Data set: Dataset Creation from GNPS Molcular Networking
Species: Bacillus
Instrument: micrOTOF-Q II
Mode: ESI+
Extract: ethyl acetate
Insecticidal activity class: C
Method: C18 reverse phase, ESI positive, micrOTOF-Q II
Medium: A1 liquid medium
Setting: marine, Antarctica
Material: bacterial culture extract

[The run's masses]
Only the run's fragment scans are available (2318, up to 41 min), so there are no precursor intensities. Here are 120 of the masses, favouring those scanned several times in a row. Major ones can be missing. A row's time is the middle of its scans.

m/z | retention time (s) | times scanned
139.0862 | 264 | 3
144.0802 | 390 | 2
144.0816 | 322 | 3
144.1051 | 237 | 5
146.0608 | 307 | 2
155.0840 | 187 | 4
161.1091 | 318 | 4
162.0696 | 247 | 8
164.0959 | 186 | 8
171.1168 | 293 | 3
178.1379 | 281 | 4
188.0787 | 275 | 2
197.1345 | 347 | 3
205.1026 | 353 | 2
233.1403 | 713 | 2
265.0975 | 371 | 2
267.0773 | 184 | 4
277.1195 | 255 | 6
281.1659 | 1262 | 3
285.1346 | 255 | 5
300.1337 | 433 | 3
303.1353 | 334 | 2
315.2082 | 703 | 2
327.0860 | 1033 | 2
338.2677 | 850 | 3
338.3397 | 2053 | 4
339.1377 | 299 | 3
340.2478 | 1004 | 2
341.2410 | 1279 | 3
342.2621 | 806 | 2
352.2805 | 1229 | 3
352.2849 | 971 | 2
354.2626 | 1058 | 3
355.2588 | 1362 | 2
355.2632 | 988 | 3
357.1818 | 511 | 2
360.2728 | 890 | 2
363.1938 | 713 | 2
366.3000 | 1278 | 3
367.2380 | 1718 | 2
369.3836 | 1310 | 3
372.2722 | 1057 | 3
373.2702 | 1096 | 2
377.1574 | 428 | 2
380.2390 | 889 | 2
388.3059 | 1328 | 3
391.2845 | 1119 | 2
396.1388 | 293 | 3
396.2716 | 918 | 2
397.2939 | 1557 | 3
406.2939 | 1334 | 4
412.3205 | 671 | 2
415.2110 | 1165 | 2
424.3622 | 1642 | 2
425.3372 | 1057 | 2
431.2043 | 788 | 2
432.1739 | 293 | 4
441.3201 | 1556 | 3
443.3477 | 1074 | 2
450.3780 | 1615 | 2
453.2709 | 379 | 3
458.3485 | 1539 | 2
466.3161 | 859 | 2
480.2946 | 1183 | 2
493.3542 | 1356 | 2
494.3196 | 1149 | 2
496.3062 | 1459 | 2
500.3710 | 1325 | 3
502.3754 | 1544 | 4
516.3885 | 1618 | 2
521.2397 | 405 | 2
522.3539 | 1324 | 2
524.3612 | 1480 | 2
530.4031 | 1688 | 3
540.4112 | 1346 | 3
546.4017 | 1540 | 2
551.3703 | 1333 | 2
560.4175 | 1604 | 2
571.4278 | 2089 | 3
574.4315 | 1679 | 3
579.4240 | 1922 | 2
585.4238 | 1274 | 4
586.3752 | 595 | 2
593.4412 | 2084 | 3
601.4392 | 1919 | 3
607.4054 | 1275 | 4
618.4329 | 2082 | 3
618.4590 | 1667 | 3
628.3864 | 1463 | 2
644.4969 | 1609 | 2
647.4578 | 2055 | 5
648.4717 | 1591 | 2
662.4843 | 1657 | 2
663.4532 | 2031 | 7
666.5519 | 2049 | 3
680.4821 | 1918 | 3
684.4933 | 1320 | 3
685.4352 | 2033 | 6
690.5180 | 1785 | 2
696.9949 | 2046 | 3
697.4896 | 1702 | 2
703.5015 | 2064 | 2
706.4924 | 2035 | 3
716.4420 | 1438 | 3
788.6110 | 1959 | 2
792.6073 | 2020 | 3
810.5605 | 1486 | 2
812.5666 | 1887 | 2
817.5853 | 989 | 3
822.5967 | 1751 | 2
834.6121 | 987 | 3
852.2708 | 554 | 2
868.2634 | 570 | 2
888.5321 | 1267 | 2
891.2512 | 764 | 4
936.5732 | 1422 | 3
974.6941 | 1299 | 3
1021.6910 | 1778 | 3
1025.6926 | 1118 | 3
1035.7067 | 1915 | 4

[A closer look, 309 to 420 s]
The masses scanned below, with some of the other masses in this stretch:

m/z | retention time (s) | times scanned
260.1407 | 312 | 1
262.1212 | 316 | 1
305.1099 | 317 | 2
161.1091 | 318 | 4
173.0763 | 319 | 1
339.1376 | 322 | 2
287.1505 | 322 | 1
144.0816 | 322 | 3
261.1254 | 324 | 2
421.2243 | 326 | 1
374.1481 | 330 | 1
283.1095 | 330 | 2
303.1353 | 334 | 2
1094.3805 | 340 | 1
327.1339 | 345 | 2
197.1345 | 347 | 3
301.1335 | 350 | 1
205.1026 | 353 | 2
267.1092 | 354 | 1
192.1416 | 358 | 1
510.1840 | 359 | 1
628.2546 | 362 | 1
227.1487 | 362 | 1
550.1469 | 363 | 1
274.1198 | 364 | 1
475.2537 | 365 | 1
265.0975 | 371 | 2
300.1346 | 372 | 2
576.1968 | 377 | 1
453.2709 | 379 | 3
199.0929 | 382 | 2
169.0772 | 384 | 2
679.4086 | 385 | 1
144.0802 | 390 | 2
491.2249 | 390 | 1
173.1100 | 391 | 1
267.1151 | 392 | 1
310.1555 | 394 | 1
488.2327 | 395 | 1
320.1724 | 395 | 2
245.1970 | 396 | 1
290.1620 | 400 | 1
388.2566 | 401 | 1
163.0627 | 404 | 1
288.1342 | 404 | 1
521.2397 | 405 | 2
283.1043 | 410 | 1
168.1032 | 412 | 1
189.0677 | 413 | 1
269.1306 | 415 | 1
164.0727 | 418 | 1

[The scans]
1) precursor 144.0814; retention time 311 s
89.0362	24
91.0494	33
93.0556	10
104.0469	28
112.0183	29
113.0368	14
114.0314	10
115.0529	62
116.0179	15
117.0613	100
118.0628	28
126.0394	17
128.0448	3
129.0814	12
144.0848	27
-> The ion is C10H10N+. Some main peaks are unassigned, so the spectrum may be mixed.

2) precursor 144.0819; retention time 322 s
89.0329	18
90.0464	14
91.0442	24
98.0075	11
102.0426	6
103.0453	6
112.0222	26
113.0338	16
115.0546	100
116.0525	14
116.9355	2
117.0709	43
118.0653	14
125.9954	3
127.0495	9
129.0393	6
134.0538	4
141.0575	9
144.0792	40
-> The ion is C10H10N+. This scan alone may not settle the call.
Peaks: 144.0792 precursor; 118.0653 C8H8N+ loss of C2H2; 117.0709 C9H9+ loss of HCN; 115.0546 C9H7+ loss of CH3N

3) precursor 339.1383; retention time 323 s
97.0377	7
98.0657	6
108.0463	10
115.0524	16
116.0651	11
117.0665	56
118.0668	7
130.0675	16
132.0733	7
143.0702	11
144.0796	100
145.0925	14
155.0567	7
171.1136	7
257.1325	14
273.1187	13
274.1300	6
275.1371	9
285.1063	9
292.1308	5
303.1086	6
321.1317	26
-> Tentative formulas, best first: C16H23N2O4S+, score 0.21. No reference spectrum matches.

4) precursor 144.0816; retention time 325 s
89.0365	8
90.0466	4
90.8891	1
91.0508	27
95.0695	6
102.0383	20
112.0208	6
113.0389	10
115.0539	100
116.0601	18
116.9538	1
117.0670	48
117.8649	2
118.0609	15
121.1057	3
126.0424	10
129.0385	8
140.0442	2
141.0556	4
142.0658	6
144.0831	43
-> Best ion formula, uncertain: C10H10N+. This ion alone may not settle the call.

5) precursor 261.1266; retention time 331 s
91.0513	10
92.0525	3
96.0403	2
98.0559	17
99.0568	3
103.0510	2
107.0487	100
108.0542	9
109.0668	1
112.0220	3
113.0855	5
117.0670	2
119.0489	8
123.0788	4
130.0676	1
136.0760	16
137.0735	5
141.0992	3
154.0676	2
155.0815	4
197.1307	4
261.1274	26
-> [M+H]+ of C14H16N2O3: cyclo(tyrosyl-prolyl), O=C1NC(Cc2ccc(O)cc2)C(=O)N2CCCC12, or an isomer much like it. Likely class: Carboxylic acids and derivatives.
Peaks: 136.0760 C8H10NO+; 119.0489 C8H7O+; 107.0487 C7H7O+; 91.0513 C2H7N2O2+

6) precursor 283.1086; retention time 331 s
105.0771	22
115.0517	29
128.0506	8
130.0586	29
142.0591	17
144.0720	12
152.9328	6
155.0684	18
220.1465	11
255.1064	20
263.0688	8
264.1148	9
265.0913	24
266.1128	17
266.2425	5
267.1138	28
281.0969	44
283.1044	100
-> Best ion formula, uncertain: C14H16N2NaO3+. This ion alone may not settle the call.

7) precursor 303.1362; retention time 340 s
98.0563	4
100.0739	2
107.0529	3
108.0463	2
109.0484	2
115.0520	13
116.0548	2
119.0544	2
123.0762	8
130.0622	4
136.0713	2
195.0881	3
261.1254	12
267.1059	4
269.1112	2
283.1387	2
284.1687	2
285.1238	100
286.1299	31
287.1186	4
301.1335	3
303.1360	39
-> Best ion formula, uncertain: C16H19N2O4+. This scan alone may not settle the call.
Peaks: 285.1238 C16H17N2O3+ loss of H2O; 123.0762 C3H11N2O3+; 115.0520 C9H7+

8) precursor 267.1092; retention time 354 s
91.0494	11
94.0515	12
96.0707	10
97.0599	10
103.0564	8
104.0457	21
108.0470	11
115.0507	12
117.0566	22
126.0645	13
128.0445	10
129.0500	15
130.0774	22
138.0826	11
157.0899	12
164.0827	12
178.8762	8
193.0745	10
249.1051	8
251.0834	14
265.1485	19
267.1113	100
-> Tentative formulas, best first: C11H15N4O4+, score 0.10. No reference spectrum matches.

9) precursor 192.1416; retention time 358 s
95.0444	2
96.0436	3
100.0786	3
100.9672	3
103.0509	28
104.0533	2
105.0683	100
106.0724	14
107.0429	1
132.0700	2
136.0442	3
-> Tentative formulas, best first: C9H22NOS+, score 0.27. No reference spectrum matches.

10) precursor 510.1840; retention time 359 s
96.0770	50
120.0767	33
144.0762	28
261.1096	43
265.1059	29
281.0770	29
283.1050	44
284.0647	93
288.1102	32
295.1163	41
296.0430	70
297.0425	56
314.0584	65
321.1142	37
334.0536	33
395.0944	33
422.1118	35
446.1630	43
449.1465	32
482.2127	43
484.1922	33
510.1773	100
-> Precursor loses CH2O2 + H2O to 446.1630. No formula scored well. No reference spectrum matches.

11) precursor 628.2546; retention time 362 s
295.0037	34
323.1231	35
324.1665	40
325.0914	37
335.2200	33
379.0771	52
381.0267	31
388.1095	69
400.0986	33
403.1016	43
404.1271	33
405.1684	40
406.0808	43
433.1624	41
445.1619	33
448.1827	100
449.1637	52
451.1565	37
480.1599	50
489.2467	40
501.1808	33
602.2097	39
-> Tentative formulas, best first: C36H38NO9+, score 0.09. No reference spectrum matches.

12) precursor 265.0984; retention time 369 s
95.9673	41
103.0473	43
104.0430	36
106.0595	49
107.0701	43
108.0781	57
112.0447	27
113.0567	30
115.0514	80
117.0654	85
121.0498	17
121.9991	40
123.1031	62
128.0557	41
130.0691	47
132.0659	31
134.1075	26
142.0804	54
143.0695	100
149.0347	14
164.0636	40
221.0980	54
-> The ion is C16H13N2O2+. This ion alone may not settle the call. Some main peaks are unassigned, so the spectrum may be mixed.

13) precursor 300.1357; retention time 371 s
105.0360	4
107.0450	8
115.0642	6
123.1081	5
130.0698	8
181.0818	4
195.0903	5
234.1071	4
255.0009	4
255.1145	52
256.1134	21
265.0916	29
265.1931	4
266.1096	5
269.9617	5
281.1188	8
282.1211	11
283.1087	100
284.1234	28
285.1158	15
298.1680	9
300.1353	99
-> Likely formula C16H17N3O3 ([M+H]+, ion C16H18N3O3+). This scan alone may not settle the call.
Peaks: 300.1353 precursor; 283.1087 C16H15N2O3+ loss of NH3; 282.1211 C16H16N3O2+ loss of H2O; 255.1145 C15H15N2O2+ loss of CH3NO; 195.0903 C13H11N2+; 107.0450 C2H7N2O3+

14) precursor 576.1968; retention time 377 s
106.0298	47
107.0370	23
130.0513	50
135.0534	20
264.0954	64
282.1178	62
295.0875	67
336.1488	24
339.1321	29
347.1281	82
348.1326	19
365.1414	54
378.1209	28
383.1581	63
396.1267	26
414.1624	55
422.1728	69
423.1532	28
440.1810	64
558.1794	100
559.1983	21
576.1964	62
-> Precursor loses H2O to 558.1794, C6H12O6 to 396.1267. No formula scored well. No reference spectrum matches.

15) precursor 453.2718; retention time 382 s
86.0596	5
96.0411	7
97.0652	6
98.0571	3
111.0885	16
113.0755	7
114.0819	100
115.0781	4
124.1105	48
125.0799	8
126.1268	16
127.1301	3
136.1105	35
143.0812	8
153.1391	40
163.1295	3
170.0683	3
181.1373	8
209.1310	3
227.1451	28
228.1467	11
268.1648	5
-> Low-mass fragments fit 153.1391 C9H17N2+, 126.1268 C8H16N+. No formula scored well. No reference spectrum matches.

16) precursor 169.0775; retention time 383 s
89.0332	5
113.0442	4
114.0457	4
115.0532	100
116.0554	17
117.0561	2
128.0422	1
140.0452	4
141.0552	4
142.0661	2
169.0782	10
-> Likely formula C11H8N2 ([M+H]+, ion C11H9N2+). Likely class: Indoles and derivatives.
Peaks: 115.0532 C9H7+ loss of C2H2N2
Possible structures for C11H8N2 [M+H]+ (probability): Norharman, c1ccc2c(c1)[nH]c1cnccc12, p=6%; Carboline, c1ccc2c(c1)[nH]c1ncccc12, p=5%; something else, p=89%

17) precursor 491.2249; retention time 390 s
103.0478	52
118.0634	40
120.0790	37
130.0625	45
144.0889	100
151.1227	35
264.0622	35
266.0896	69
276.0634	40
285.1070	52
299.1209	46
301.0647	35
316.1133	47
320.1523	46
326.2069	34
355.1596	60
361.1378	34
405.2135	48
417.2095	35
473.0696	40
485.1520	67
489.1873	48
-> Low-mass fragments fit 103.0478 C3H7N2O2+. No formula scored well. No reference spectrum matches.

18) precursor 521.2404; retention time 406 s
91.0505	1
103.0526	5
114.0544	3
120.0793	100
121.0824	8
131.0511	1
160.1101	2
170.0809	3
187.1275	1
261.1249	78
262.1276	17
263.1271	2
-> The ion is C28H33N4O6+. Likely class: Carboxylic acids and derivatives.
Peaks: 120.0793 C8H10N+; 103.0526 C8H7+

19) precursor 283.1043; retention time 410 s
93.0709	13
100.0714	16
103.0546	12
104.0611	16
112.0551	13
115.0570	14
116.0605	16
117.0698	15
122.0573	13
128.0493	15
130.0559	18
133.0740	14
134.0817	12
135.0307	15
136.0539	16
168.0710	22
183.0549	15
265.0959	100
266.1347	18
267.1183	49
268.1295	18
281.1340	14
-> Likely formula C14H16N2O3 ([M+Na]+, ion C14H16N2NaO3+). This ion alone may not settle the call.
Peaks: 265.0959 C14H14N2NaO2+ loss of H2O; 183.0549 C11H7N2O+; 134.0817 C5H12NO3+; 128.0493 C9H6N+; 122.0573 C5H9NNaO+; 117.0698 C9H9+; 103.0546 C8H7+; 93.0709 C7H9+

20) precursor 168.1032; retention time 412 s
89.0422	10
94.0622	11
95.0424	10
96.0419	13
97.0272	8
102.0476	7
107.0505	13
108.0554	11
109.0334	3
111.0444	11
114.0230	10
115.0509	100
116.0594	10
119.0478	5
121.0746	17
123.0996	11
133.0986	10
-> Best ion formula, uncertain: C9H14NO2+. This scan alone may not settle the call. Some main peaks are unassigned, so the spectrum may be mixed.

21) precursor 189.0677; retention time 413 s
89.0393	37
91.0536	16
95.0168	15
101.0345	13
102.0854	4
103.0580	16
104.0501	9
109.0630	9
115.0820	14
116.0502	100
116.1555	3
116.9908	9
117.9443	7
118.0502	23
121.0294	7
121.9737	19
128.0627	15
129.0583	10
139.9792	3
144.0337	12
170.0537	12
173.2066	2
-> Tentative formulas, best first: C10H9N2O2+, score 0.21. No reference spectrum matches.

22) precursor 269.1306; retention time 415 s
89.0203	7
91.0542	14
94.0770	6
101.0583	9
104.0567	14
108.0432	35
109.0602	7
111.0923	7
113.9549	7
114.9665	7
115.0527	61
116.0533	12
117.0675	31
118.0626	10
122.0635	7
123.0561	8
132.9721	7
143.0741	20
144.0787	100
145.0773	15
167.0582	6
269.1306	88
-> Best ion formula, uncertain: C16H17N2O2+. Likely class: Indoles and derivatives.
Peaks: 167.0582 C11H7N2+; 144.0787 C10H10N+; 123.0561 C6H7N2O+; 117.0675 C9H9+; 115.0527 C9H7+; 111.0923 C6H11N2+; 108.0432 C6H6NO+; 101.0583 C5H9O2+; 91.0542 C7H7+

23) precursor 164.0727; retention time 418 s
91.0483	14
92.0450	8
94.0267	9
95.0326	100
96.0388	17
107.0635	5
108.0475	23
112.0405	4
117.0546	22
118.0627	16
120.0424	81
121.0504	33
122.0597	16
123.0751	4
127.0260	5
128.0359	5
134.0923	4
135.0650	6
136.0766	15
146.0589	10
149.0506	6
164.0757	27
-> Likely formula C9H9NO2 ([M+H]+, ion C9H10NO2+).

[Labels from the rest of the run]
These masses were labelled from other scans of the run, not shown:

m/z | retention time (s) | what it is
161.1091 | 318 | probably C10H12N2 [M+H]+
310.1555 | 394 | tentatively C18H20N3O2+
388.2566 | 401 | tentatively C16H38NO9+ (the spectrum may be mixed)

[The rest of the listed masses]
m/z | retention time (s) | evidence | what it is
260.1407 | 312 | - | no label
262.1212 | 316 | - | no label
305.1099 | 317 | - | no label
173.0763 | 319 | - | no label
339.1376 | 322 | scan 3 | no label
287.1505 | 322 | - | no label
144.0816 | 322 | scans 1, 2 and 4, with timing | probably [M+H-NH3]+ of the molecule that gives 161.1091 (C10H12N2)
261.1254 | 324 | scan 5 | cyclo(tyrosyl-prolyl) or an isomer, C14H16N2O3 [M+H]+
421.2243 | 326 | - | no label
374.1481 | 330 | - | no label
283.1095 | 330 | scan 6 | tentatively C14H16N2NaO3+
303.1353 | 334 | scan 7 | tentatively C16H19N2O4+
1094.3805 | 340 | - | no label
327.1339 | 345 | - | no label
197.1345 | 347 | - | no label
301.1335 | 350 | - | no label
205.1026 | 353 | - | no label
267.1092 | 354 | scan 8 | no label
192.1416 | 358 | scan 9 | no label
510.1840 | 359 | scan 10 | no label
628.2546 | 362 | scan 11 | no label
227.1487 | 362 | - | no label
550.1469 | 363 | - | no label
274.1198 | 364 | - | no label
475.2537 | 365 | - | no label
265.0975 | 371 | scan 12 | probably C16H13N2O2+ (the spectrum may be mixed)
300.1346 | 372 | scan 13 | probably C16H17N3O3 [M+H]+
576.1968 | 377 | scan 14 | no label
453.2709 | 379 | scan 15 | no label
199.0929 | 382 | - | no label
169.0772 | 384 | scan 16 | probably C11H8N2 [M+H]+
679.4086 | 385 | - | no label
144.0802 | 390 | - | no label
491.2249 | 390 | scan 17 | no label
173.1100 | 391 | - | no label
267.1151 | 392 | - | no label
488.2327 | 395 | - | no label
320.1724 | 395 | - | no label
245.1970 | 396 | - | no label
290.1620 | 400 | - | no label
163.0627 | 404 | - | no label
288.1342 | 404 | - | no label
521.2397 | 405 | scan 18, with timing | probably [2M+H]+ of the molecule that gives 283.1043 (C14H16N2O3)
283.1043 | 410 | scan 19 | probably C14H16N2O3 [M+Na]+
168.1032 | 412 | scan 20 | tentatively C9H14NO2+ (the spectrum may be mixed)
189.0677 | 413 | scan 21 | no label
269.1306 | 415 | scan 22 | tentatively C16H17N2O2+
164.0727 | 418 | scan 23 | probably C9H9NO2 [M+H]+

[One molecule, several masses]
- At 318 s, 2 masses probably come from one molecule, C10H12N2: 161.1091 [M+H]+ and 144.0816 [M+H-NH3]+.
- At 410 s, 2 masses probably come from one molecule, C14H16N2O3: 283.1043 [M+Na]+ and 521.2397 [2M+H]+.